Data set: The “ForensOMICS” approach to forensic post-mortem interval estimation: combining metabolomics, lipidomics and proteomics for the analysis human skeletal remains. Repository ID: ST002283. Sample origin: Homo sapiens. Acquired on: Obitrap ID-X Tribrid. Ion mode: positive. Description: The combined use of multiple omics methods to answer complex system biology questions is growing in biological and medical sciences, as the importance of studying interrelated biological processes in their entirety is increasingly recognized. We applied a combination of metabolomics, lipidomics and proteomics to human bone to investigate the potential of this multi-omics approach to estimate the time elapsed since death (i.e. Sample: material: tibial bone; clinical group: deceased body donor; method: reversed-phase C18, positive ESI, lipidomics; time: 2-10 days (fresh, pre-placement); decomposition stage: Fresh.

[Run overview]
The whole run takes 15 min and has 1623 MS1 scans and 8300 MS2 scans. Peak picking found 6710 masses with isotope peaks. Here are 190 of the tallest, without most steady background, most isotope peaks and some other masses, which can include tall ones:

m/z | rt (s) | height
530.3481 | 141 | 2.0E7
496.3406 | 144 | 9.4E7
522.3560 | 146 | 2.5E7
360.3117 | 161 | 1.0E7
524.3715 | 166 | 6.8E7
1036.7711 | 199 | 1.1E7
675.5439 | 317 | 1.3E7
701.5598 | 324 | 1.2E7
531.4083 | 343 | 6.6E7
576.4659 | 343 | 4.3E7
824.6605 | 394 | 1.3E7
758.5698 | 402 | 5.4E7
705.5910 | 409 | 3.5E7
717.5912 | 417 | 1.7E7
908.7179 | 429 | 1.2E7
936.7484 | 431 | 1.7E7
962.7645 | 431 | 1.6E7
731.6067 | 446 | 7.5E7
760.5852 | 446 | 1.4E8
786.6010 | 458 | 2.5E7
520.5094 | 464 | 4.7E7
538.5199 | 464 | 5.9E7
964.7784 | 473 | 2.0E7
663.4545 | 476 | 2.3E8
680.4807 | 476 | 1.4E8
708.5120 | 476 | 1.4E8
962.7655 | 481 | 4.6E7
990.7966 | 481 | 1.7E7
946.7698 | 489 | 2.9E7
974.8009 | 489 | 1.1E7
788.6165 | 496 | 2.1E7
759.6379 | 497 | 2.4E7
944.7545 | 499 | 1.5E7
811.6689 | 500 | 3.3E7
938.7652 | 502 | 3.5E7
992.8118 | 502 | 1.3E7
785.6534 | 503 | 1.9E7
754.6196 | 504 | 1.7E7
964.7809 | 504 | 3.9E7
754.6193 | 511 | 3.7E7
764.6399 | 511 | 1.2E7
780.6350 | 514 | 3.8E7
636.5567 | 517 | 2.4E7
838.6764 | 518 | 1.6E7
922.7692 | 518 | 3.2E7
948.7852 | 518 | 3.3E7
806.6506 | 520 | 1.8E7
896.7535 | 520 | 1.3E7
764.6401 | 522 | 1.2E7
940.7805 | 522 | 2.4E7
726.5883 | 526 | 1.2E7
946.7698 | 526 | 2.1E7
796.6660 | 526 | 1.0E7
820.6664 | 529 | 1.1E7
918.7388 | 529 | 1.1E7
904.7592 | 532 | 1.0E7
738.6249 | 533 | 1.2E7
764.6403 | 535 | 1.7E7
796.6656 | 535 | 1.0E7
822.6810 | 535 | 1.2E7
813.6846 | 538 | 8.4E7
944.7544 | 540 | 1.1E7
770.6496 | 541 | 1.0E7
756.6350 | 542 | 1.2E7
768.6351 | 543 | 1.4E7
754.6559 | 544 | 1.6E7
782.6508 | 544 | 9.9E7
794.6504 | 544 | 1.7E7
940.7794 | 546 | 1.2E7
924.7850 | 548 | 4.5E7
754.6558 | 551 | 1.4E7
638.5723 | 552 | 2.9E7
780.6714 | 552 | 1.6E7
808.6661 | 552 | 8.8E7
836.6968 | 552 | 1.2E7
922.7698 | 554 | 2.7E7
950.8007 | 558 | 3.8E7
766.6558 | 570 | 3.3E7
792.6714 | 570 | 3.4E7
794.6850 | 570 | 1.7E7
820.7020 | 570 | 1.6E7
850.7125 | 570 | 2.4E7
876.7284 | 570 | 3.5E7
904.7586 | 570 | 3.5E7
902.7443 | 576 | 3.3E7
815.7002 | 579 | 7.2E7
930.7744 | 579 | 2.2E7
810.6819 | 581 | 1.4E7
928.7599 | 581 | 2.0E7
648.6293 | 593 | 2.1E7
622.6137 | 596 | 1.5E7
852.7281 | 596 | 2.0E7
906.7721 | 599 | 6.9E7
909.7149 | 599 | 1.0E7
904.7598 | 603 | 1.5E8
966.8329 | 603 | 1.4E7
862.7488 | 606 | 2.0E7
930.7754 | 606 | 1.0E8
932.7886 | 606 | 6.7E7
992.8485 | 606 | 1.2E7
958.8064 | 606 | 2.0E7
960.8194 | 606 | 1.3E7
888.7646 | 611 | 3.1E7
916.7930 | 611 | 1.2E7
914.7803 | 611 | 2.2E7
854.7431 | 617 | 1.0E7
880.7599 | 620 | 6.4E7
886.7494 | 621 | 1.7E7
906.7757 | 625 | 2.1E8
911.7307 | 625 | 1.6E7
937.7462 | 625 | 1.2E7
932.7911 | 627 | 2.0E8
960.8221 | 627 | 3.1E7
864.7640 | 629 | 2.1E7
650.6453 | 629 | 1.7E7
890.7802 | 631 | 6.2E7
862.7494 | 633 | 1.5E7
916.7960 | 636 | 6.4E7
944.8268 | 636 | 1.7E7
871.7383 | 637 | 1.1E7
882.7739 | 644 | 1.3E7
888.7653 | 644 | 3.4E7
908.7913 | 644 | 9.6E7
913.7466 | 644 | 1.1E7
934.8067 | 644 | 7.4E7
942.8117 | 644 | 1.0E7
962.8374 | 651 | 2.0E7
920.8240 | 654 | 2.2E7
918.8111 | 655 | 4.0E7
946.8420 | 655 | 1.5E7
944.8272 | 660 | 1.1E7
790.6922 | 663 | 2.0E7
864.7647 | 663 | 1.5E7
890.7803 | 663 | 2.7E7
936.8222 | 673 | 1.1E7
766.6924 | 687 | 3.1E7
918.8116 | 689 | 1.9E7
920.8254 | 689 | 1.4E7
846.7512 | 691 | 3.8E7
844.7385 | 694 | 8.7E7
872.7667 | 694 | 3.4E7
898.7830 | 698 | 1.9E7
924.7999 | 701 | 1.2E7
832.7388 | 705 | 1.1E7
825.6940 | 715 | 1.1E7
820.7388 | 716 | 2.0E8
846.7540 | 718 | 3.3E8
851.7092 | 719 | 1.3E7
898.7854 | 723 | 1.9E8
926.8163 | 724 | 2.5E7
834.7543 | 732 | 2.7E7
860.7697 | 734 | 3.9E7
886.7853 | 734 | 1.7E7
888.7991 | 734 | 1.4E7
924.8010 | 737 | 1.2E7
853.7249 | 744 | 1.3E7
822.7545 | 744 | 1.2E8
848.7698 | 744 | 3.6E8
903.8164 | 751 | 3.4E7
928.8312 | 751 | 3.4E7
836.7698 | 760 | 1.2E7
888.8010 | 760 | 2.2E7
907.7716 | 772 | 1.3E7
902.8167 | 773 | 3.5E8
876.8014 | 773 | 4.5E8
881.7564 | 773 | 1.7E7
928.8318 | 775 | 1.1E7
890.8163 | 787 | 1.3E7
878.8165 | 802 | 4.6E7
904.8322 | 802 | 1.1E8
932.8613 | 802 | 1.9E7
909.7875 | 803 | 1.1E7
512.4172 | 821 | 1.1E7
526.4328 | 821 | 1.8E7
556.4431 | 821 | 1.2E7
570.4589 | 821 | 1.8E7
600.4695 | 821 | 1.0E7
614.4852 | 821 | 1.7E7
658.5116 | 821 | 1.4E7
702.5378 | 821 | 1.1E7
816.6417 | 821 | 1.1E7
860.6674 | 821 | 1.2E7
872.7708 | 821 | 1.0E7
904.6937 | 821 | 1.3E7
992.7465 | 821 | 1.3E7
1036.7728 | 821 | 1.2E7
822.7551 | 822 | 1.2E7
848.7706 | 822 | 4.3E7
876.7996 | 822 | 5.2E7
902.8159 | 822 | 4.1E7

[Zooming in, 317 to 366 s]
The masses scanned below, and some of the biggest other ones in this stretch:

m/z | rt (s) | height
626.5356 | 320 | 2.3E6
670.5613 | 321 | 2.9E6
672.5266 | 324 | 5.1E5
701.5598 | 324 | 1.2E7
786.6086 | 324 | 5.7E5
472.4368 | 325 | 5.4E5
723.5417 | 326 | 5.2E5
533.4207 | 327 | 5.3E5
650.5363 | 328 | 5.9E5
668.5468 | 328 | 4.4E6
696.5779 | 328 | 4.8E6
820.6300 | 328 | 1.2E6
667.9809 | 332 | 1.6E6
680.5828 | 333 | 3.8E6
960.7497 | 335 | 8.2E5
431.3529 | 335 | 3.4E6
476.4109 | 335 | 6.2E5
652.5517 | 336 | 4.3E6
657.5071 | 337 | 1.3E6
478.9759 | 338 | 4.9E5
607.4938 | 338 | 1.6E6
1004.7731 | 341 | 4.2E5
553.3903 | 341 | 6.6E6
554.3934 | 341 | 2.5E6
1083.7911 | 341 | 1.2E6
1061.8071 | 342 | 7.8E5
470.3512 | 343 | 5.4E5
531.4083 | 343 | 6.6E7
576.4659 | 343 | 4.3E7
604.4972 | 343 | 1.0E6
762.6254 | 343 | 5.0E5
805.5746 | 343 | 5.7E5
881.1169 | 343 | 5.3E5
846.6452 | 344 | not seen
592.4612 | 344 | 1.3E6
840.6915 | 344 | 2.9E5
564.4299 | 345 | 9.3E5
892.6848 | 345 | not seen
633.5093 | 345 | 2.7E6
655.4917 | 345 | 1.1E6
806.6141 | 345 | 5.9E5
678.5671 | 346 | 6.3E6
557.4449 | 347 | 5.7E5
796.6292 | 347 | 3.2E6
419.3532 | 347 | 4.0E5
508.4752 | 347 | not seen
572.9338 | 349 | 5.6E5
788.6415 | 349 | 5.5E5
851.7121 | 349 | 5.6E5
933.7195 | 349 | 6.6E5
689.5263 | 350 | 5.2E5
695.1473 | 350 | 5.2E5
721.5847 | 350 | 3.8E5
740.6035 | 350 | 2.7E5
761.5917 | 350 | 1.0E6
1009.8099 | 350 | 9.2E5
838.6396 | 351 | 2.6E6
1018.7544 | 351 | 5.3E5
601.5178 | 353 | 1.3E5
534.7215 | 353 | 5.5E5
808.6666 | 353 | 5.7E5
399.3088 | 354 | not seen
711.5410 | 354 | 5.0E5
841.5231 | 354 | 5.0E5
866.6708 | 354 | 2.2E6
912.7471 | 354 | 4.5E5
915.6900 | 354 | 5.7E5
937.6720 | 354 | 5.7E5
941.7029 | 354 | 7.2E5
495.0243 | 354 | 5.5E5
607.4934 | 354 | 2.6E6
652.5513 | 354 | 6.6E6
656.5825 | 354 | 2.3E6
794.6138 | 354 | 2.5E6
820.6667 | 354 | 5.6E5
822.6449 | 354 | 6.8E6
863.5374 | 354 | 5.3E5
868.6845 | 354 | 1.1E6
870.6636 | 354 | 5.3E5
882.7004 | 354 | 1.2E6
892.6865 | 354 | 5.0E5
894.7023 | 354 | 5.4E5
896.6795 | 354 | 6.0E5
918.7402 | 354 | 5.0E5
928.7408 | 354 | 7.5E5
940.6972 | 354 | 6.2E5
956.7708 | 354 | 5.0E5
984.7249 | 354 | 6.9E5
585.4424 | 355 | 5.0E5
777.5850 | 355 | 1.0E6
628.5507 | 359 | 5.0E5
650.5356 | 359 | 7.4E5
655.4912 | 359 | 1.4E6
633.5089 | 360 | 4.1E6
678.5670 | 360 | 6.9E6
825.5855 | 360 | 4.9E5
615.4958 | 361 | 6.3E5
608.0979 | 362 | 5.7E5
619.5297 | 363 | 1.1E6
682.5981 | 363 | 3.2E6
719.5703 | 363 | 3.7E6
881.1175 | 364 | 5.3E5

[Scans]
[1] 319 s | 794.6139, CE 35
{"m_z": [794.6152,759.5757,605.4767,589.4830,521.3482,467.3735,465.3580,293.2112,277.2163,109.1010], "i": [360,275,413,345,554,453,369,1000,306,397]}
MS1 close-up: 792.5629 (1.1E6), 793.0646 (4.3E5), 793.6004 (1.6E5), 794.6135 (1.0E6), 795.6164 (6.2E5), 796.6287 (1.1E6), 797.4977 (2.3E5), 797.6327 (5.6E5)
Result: Tentative composition C46H84NO9+.
Annotated peaks:
  109.1010 = C8H13+
  277.2163 = C18H29O2+
  293.2112 = C18H29O3+
  465.3580 = C28H49O5+
  467.3735 = C28H51O5+
  521.3482 = C30H49O7+
  589.4830 = C37H65O5+
  605.4767 = C37H65O6+
  759.5757 = C46H79O8+ loss of H2O + NH3
  794.6152 = C46H84NO9+ (precursor)

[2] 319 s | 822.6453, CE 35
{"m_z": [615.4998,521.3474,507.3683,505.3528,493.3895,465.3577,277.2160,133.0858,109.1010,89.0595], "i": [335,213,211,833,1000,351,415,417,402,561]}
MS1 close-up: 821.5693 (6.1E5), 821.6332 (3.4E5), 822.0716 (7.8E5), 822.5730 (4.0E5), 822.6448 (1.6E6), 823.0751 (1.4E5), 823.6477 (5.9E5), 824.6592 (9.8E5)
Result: By mass alone: 109.1010 C8H13+, 89.0595 C4H9O2+. Commonly read as 89.0595 (polyethylene glycol unit), though other structures fit.

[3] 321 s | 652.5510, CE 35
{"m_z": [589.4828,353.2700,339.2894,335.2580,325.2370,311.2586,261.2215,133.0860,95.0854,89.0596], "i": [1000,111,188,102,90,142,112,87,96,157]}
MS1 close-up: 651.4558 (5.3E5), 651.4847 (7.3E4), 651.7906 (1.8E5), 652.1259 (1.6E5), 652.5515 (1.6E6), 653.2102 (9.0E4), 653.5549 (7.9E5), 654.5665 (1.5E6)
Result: Tentative composition C39H74NO6+.
Annotated peaks:
  95.0854 = C7H11+
  261.2215 = C18H29O+
  311.2586 = C19H35O3+
  325.2370 = C19H33O4+
  335.2580 = C21H35O3+
  339.2894 = C21H39O3+
  353.2700 = C21H37O4+
  589.4828 = C37H65O5+

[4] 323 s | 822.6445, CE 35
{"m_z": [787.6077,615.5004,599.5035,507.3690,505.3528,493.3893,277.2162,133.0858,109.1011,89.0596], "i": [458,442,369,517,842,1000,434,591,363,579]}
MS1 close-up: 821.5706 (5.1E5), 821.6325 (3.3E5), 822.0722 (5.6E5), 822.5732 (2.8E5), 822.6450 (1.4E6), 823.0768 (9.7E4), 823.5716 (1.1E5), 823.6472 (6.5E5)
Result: Losses from the precursor: H2O + NH3 to 787.6077. By mass alone: 109.1011 C8H13+, 89.0596 C4H9O2+. Commonly read as 89.0596 (polyethylene glycol unit), though other structures fit.

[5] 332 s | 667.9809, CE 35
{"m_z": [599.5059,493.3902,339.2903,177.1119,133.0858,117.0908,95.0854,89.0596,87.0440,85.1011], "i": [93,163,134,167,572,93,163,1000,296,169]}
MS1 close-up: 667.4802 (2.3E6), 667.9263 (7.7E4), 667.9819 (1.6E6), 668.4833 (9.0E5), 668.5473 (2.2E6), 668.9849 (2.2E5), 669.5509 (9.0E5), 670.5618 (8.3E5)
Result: By mass alone: 95.0854 C7H11+, 89.0596 C4H9O2+, 87.0440 C4H7O2+, 85.1011 C6H13+. Commonly read as 89.0596 (polyethylene glycol unit), though other structures fit. The spectrum may be mixed.

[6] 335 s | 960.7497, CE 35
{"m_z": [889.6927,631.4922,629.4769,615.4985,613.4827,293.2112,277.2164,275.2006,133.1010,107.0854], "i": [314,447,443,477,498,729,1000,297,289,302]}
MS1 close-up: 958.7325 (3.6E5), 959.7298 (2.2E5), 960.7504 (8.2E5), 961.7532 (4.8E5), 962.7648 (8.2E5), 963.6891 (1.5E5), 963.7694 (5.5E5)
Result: By mass alone: 107.0854 C8H11+.

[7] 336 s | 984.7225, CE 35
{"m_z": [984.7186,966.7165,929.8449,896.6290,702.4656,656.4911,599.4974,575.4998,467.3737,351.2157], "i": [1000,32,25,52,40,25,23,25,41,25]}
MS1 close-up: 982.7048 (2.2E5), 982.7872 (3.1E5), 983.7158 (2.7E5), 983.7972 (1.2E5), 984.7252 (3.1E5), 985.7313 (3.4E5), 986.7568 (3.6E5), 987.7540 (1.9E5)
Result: Unassigned.

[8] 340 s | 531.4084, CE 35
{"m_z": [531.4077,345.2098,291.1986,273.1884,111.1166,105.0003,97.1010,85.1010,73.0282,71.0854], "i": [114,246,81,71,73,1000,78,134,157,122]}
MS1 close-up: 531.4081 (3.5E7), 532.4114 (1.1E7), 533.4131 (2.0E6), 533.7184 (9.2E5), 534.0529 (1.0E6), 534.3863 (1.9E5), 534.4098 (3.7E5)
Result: The ion is C30H59O5S+. (p = 1.00). Class: Carboxylic acids and derivatives.
Annotated peaks:
  71.0854 = C5H11+
  73.0282 = C3H5O2+
  85.1010 = C6H13+
  97.1010 = C7H13+
  105.0003 = C3H5O2S+
  111.1166 = C8H15+
  273.1884 = C15H29O2S+
  291.1986 = C15H31O3S+
  345.2098 = C18H33O4S+
  531.4077 = C30H59O5S+ (precursor)

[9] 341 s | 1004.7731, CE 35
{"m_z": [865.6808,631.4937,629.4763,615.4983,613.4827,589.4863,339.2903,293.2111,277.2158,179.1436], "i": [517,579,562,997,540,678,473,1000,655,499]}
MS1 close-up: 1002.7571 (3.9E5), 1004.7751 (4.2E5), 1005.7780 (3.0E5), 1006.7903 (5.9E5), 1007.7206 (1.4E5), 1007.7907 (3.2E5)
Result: No confident match or formula.

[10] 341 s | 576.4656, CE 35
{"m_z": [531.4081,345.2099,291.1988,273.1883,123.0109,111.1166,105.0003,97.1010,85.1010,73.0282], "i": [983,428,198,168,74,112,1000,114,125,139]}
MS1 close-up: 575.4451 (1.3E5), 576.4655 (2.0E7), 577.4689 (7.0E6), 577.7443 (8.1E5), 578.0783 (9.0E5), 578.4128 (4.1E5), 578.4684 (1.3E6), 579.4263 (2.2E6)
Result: Ion C32H66NO5S+, likely [M+NH4]+ of C32H62O5S; structure open. (p = 0.94).
Annotated peaks:
  73.0282 = C3H5O2+
  85.1010 = C6H13+
  97.1010 = C7H13+
  105.0003 = C3H5O2S+
  111.1166 = C8H15+
  123.0109 = C3H7O3S+
  273.1883 = C15H29O2S+
  291.1988 = C15H31O3S+
  531.4081 = C30H59O5S+ loss of C2H7N

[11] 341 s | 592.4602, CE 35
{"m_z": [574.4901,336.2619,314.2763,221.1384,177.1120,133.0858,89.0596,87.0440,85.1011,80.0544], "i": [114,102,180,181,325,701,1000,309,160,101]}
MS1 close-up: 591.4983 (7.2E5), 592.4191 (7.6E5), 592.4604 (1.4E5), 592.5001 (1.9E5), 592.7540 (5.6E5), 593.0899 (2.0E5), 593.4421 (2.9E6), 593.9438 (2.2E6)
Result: By mass alone: 89.0596 C4H9O2+, 87.0440 C4H7O2+, 85.1011 C6H13+. Commonly read as 89.0596 (polyethylene glycol unit), though other structures fit. The spectrum may be mixed.

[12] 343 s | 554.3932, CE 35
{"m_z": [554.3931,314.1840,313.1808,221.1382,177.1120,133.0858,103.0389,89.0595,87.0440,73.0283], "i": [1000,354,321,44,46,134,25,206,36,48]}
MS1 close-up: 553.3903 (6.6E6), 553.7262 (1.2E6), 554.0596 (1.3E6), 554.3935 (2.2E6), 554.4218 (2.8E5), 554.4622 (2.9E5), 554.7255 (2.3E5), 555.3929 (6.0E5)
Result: Tentative composition C30H58NaO5S+. What was isolated is the M+1 isotope of that ion. (p = 0.69)

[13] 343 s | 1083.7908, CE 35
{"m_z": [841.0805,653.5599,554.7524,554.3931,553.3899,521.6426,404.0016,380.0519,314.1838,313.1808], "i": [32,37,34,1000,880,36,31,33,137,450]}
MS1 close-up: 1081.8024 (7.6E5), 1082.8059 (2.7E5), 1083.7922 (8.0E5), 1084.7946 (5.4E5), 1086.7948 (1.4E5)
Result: Comes out with scan 8, and the two masses fit one molecule, C30H58O5S, as [M+H]+ there and [2M+Na]+ here. The ion is then C60H116NaO10S2+.

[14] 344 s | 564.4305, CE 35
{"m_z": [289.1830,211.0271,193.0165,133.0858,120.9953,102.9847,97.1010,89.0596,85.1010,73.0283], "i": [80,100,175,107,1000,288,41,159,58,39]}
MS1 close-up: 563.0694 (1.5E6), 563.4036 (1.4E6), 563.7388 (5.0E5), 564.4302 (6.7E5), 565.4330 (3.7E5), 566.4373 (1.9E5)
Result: Tentatively Propanoic acid, 3,3'-sulfonylbis-, didodecyl ester, CCCCCCCCCCCCOC(=O)CCS(=O)(=O)CCC(=O)OCCCCCCCCCCCC or a related isomer (C30H58O6S, [M+NH4]+). (p = 0.68). Class: Carboxylic acids and derivatives.
Annotated peaks:
  85.1010 = C6H13+
  97.1010 = C7H13+
  102.9847 = C3H3O2S+
  120.9953 = C3H5O3S+
  193.0165 = C6H9O5S+
  211.0271 = C6H11O6S+
  289.1830 = C15H29O3S+

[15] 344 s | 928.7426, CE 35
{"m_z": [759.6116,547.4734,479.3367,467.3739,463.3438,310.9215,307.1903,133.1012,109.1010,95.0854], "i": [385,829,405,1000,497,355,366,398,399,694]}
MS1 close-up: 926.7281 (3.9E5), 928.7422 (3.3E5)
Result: By mass alone: 109.1010 C8H13+, 95.0854 C7H11+.

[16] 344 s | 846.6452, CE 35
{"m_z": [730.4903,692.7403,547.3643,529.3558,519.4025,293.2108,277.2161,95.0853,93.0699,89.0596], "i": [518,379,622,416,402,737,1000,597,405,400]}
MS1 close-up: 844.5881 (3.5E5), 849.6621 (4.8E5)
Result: By mass alone: 95.0853 C7H11+, 93.0699 C7H9+, 89.0596 C4H9O2+. Commonly read as 89.0596 (polyethylene glycol unit), though other structures fit.

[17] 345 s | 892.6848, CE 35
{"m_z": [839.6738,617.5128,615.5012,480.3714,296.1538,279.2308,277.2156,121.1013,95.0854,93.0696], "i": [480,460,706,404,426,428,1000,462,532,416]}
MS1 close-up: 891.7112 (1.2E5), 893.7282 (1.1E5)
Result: By mass alone: 95.0854 C7H11+, 93.0696 C7H9+.

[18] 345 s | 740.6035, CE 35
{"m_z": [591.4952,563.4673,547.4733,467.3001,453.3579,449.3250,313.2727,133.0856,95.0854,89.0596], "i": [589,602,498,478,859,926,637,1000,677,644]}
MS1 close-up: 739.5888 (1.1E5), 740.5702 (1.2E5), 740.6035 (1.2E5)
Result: Tentative composition C43H82NO8+. (p = 0.65) The spectrum may be mixed.
Annotated peaks:
  95.0854 = C7H11+
  313.2727 = C19H37O3+
  453.3579 = C27H49O5+
  547.4733 = C35H63O4+
  563.4673 = C35H63O5+
  591.4952 = C37H67O5+
Candidates, with the chance of each:
  CCCCCCCCC=CCCCCCCCC(=O)OCC1OC(OC)C(OC(=O)CCCCCCCC=CCCCCCCCC)C(O)C1O as [M+NH4]+ 4%
  CCCCCCCCCCCCCCCCCC(=O)OCC(COC(=O)CC(N)C(=O)O)OC(=O)CCCCCCCCCCCCCCCCC as [M+H]+ 4%
  2,3-diacetyloxypropyl 18-octadec-12-enoyloxyoctadecanoate, CCCCCC=CCCCCCCCCCCC(=O)OCCCCCCCCCCCCCCCCCC(=O)OCC(COC(C)=O)OC(C)=O as [M+NH4]+ 3%
  not listed 89%

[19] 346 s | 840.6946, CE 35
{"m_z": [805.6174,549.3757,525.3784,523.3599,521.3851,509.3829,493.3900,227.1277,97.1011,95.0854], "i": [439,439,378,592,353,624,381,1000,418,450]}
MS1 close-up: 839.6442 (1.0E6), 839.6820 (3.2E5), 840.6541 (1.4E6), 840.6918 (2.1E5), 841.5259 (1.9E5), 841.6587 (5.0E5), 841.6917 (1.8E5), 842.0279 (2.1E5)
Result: By mass alone: 97.1011 C7H13+, 95.0854 C7H11+. The spectrum may be mixed.

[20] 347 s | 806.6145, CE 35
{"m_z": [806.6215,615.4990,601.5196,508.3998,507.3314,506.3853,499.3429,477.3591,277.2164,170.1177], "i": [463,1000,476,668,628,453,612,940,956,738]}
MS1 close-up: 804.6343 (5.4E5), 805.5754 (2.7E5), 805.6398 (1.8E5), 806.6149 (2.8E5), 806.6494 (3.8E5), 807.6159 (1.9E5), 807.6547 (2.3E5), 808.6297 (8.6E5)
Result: By mass alone: 170.1177 C9H16NO2+. The spectrum may be mixed.

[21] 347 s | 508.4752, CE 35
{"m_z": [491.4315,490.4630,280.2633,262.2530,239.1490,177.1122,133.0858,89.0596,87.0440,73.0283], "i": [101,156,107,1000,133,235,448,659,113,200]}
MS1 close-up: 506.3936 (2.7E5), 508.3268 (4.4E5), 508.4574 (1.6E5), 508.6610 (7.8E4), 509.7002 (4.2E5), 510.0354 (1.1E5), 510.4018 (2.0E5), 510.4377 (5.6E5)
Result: Probably Cer 32:2;O2, C32H61NO3, as [M+H]+. (p = 0.71).
Annotated peaks:
  73.0283 = C3H5O2+
  87.0440 = C4H7O2+
  262.2530 = C18H32N+
  280.2633 = C18H34NO+
  490.4630 = C32H60NO2+ loss of H2O

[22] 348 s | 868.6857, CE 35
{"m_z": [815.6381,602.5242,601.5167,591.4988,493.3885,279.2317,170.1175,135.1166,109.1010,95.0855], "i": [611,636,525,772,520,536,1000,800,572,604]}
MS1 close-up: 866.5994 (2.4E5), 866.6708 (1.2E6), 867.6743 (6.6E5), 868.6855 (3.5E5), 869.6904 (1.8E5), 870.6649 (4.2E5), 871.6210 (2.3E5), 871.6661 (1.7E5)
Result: By mass alone: 170.1175 C9H16NO2+, 135.1166 C10H15+, 109.1010 C8H13+, 95.0855 C7H11+.

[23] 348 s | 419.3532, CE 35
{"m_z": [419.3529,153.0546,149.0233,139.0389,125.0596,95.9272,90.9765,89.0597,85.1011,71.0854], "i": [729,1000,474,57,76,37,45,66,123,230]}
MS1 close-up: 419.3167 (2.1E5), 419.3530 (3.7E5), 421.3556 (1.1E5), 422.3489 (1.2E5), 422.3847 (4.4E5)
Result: By mass alone: 153.0546 C8H9O3+, 139.0389 C7H7O3+, 125.0596 C7H9O2+, 89.0597 C4H9O2+, 85.1011 C6H13+, 71.0854 C5H11+.

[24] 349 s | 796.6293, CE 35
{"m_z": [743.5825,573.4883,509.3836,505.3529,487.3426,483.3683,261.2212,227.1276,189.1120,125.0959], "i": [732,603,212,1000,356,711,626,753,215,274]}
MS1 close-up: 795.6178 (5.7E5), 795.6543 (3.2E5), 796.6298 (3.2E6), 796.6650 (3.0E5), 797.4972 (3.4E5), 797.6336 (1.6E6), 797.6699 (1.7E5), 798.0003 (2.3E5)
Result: Tentative composition C46H86NO9+. (p = 0.85).
Annotated peaks:
  125.0959 = C8H13O+
  189.1120 = C9H17O4+
  227.1276 = C12H19O4+
  261.2212 = C18H29O+
  483.3683 = C28H51O6+
  509.3836 = C30H53O6+
  573.4883 = C37H65O4+
  743.5825 = C46H79O7+ loss of 2 H2O + NH3

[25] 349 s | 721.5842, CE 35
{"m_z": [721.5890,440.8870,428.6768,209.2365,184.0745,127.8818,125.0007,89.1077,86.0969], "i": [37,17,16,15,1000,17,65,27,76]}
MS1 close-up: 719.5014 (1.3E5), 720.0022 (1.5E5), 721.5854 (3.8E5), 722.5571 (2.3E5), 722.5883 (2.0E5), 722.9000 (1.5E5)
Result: Ion C39H82N2O7P+, likely [M+H]+ of C39H81N2O7P; structure open. A better scan would help confirm this. (p = 0.79).
Annotated peaks:
  86.0969 = C5H12N+
  721.5890 = C39H82N2O7P+ (precursor)

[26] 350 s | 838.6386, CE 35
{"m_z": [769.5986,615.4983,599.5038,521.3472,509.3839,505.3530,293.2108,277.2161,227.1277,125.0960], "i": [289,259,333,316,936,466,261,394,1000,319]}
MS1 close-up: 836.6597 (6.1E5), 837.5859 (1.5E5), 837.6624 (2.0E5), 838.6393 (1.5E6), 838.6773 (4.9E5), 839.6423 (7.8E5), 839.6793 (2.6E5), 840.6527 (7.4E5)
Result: Tentative composition C48H88NO10+. (p = 0.58).
Annotated peaks:
  125.0960 = C8H13O+
  227.1277 = C12H19O4+
  277.2161 = C18H29O2+
  293.2108 = C18H29O3+
  505.3530 = C30H49O6+
  509.3839 = C30H53O6+
  521.3472 = C30H49O7+
  599.5038 = C39H67O4+
  615.4983 = C39H67O5+

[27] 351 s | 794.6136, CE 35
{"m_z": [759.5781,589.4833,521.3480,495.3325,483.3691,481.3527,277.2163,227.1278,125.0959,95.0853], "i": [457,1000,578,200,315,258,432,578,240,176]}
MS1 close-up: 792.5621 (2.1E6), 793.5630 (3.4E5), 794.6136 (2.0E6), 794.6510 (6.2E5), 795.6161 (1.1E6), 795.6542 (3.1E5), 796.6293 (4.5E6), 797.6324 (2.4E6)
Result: Losses from the precursor: H2O + NH3 to 759.5781. By mass alone: 95.0853 C7H11+.

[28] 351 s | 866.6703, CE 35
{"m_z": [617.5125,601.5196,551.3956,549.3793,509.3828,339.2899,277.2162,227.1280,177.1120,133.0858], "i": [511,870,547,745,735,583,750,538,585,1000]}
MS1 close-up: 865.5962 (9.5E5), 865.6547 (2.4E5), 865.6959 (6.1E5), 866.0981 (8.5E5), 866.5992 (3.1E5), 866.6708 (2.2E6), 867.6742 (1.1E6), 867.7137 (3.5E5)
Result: Not annotated.

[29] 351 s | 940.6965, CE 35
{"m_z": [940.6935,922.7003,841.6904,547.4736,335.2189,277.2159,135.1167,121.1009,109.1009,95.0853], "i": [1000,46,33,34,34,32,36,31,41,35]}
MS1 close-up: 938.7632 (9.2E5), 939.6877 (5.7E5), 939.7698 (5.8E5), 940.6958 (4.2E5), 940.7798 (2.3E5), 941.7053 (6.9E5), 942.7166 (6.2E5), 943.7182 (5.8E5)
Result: By mass alone: 135.1167 C10H15+, 109.1009 C8H13+, 95.0853 C7H11+.

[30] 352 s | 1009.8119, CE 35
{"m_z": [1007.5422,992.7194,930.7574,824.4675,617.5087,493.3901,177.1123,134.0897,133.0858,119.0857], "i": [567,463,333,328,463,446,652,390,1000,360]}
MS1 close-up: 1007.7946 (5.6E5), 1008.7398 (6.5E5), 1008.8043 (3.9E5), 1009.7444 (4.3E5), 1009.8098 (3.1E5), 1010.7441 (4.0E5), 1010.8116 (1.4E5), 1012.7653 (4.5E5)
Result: By mass alone: 119.0857 C9H11+. The spectrum may be mixed.

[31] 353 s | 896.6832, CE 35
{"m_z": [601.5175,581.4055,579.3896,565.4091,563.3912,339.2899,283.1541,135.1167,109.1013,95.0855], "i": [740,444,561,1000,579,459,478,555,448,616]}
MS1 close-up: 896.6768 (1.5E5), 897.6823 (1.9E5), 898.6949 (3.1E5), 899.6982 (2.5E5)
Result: By mass alone: 135.1167 C10H15+, 109.1013 C8H13+, 95.0855 C7H11+.

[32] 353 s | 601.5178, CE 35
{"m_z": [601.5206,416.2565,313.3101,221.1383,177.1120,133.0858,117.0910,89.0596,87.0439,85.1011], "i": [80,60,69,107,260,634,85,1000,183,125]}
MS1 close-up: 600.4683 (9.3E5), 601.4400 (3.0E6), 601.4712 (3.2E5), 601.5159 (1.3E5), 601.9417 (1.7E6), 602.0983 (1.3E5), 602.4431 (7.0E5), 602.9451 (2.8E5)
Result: By mass alone: 117.0910 C6H13O2+, 89.0596 C4H9O2+, 87.0439 C4H7O2+, 85.1011 C6H13+. Commonly read as 89.0596 (polyethylene glycol unit), though other structures fit. The spectrum may be mixed.

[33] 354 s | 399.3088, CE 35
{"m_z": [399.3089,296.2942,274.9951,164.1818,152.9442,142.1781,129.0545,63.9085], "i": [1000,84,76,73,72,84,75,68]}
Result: Tentative composition C21H44NaO5+. This ion alone may not settle the call.

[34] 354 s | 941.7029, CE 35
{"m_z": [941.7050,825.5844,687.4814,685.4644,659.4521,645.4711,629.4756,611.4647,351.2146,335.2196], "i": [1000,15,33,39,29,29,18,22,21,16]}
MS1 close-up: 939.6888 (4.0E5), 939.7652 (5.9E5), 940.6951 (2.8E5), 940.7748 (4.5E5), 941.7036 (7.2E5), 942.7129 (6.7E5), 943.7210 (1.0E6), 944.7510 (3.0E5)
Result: No confident match or formula.

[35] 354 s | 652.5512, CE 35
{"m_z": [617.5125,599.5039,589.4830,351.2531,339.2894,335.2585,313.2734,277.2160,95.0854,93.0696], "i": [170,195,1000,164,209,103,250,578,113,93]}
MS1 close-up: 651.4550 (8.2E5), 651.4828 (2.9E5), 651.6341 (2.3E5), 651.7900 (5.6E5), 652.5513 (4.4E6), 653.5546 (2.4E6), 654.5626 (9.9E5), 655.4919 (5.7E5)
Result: Ion C39H74NO6+, likely [M+NH4]+ of C39H70O6; structure open. (p = 0.98).
Annotated peaks:
  93.0696 = C7H9+
  95.0854 = C7H11+
  277.2160 = C18H29O2+
  313.2734 = C19H37O3+
  335.2585 = C21H35O3+
  339.2894 = C21H39O3+
  351.2531 = C21H35O4+
  589.4830 = C37H65O5+
  599.5039 = C39H67O4+ loss of 2 H2O + NH3
  617.5125 = C39H69O5+ loss of H2O + NH3

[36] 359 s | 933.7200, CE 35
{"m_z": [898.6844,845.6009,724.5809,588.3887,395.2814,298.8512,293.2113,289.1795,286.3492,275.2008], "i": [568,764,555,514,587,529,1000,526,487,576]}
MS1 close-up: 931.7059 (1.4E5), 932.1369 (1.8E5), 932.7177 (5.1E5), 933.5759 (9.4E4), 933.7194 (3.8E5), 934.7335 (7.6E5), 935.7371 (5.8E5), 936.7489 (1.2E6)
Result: Losses from the precursor: H2O + NH3 to 898.6844.

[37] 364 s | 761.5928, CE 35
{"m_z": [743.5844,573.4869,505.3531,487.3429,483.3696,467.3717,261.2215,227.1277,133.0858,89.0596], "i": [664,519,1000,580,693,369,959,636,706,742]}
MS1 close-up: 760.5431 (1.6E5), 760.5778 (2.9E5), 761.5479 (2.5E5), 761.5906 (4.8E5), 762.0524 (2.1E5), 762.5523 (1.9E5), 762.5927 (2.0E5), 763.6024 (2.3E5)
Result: By mass alone: 89.0596 C4H9O2+. Commonly read as 89.0596 (polyethylene glycol unit), though other structures fit.

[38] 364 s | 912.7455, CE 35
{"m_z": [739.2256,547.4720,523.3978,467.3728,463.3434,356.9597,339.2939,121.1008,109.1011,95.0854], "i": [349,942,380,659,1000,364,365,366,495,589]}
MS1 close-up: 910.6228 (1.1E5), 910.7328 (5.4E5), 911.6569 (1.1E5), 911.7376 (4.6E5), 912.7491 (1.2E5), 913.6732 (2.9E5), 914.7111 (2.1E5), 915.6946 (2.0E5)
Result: By mass alone: 109.1011 C8H13+, 95.0854 C7H11+.

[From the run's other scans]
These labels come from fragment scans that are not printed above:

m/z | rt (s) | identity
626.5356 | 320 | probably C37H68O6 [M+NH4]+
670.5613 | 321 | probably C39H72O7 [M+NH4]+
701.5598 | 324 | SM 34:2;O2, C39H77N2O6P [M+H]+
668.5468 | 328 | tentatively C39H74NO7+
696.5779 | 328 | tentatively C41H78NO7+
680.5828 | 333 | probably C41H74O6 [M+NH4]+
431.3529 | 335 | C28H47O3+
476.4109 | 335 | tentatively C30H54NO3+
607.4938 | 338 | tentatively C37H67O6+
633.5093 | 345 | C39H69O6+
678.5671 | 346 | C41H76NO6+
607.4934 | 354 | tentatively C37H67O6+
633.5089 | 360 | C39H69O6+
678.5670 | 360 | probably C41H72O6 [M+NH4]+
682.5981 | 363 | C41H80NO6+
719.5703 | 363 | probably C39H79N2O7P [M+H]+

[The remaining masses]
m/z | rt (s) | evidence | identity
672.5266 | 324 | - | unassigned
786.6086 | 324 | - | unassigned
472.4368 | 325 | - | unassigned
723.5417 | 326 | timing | probably [M+Na]+ of the molecule that gives 701.5598 (SM 34:2;O2)
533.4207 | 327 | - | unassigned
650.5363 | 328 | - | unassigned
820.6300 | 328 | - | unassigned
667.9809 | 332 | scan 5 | unassigned
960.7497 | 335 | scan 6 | unassigned
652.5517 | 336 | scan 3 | tentatively C39H74NO6+
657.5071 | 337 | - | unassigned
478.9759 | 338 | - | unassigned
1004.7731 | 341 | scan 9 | unassigned
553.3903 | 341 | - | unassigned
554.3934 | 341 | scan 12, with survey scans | probably an isotope peak of 553.3903
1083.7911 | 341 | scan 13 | probably C60H116NaO10S2+ (the spectrum may be mixed)
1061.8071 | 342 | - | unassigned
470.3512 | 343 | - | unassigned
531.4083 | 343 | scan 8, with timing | C30H59O5S+, probably an in-source fragment of the molecule that gives 576.4659 (C32H62O5S)
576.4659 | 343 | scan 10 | probably C32H62O5S [M+NH4]+
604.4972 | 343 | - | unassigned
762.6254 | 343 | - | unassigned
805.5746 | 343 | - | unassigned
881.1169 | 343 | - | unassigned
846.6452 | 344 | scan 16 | unassigned
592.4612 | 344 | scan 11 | unassigned
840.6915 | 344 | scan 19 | unassigned
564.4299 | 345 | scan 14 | tentatively Propanoic acid, 3,3'-sulfonylbis-, didodecyl ester or an isomer, C30H58O6S [M+NH4]+, usually a lab contaminant
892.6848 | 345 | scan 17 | unassigned
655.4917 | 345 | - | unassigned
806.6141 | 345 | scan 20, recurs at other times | unassigned (perhaps background, or a peak's tail)
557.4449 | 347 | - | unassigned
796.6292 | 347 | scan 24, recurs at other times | tentatively C46H86NO9+ (perhaps background, or a peak's tail)
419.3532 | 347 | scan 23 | unassigned
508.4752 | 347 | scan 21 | likely Cer 32:2;O2, C32H61NO3 [M+H]+ (not in the survey scan, so doubtful)
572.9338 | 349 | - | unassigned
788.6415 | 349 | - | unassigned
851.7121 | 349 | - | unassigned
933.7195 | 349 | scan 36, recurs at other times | unassigned (perhaps background, or a peak's tail)
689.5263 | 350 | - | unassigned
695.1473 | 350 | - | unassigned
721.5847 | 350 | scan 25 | probably C39H81N2O7P [M+H]+
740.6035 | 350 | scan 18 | tentatively C43H82NO8+ (the spectrum may be mixed)
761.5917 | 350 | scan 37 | unassigned
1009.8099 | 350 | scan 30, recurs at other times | unassigned (perhaps background, or a peak's tail)
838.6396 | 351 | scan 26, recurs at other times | tentatively C48H88NO10+ (perhaps background, or a peak's tail)
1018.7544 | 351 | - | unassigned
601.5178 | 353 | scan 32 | unassigned
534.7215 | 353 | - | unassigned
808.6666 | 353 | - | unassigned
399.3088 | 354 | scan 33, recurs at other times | tentatively C21H44NaO5+ (not in the survey scan, so doubtful) (perhaps background, or a peak's tail)
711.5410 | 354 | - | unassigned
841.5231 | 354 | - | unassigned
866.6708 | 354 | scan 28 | unassigned
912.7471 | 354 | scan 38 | unassigned
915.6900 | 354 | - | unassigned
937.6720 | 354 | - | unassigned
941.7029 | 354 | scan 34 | unassigned
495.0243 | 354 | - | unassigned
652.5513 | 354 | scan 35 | probably C39H70O6 [M+NH4]+
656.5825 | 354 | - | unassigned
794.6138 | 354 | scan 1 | tentatively C46H84NO9+
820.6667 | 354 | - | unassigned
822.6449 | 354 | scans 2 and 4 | unassigned
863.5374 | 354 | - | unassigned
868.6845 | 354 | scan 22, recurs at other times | unassigned (perhaps background, or a peak's tail)
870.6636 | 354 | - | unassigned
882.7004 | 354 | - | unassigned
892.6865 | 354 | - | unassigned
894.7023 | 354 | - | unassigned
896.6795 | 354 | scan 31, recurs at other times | unassigned (perhaps background, or a peak's tail)
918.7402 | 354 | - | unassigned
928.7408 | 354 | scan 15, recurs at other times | unassigned (perhaps background, or a peak's tail)
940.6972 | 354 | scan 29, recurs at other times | unassigned (perhaps background, or a peak's tail)
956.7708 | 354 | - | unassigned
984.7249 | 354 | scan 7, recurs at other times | unassigned (perhaps background, or a peak's tail)
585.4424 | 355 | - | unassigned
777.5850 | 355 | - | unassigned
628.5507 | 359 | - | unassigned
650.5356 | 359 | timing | probably [M+NH4]+ of the molecule that gives 633.5089 (C39H68O6)
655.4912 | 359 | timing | probably [M+Na]+ of the molecule that gives 633.5089 (C39H68O6)
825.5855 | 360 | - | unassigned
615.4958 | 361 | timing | probably [M+H-H2O]+ of the molecule that gives 633.5089 (C39H68O6)
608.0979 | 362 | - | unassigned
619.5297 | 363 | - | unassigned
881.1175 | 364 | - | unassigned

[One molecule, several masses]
- At 324 s, 2 masses probably come from one molecule, SM 34:2;O2 (C39H77N2O6P): 701.5598 [M+H]+ and 723.5417 [M+Na]+.
- At 343 s, 2 masses probably come from one molecule, C32H62O5S: 576.4659 [M+NH4]+ and 531.4083 fragment.
- At 360 s, 4 masses probably come from one molecule, C39H68O6: 633.5089 [M+H]+, 655.4912 [M+Na]+, 650.5356 [M+NH4]+ and 615.4958 [M+H-H2O]+.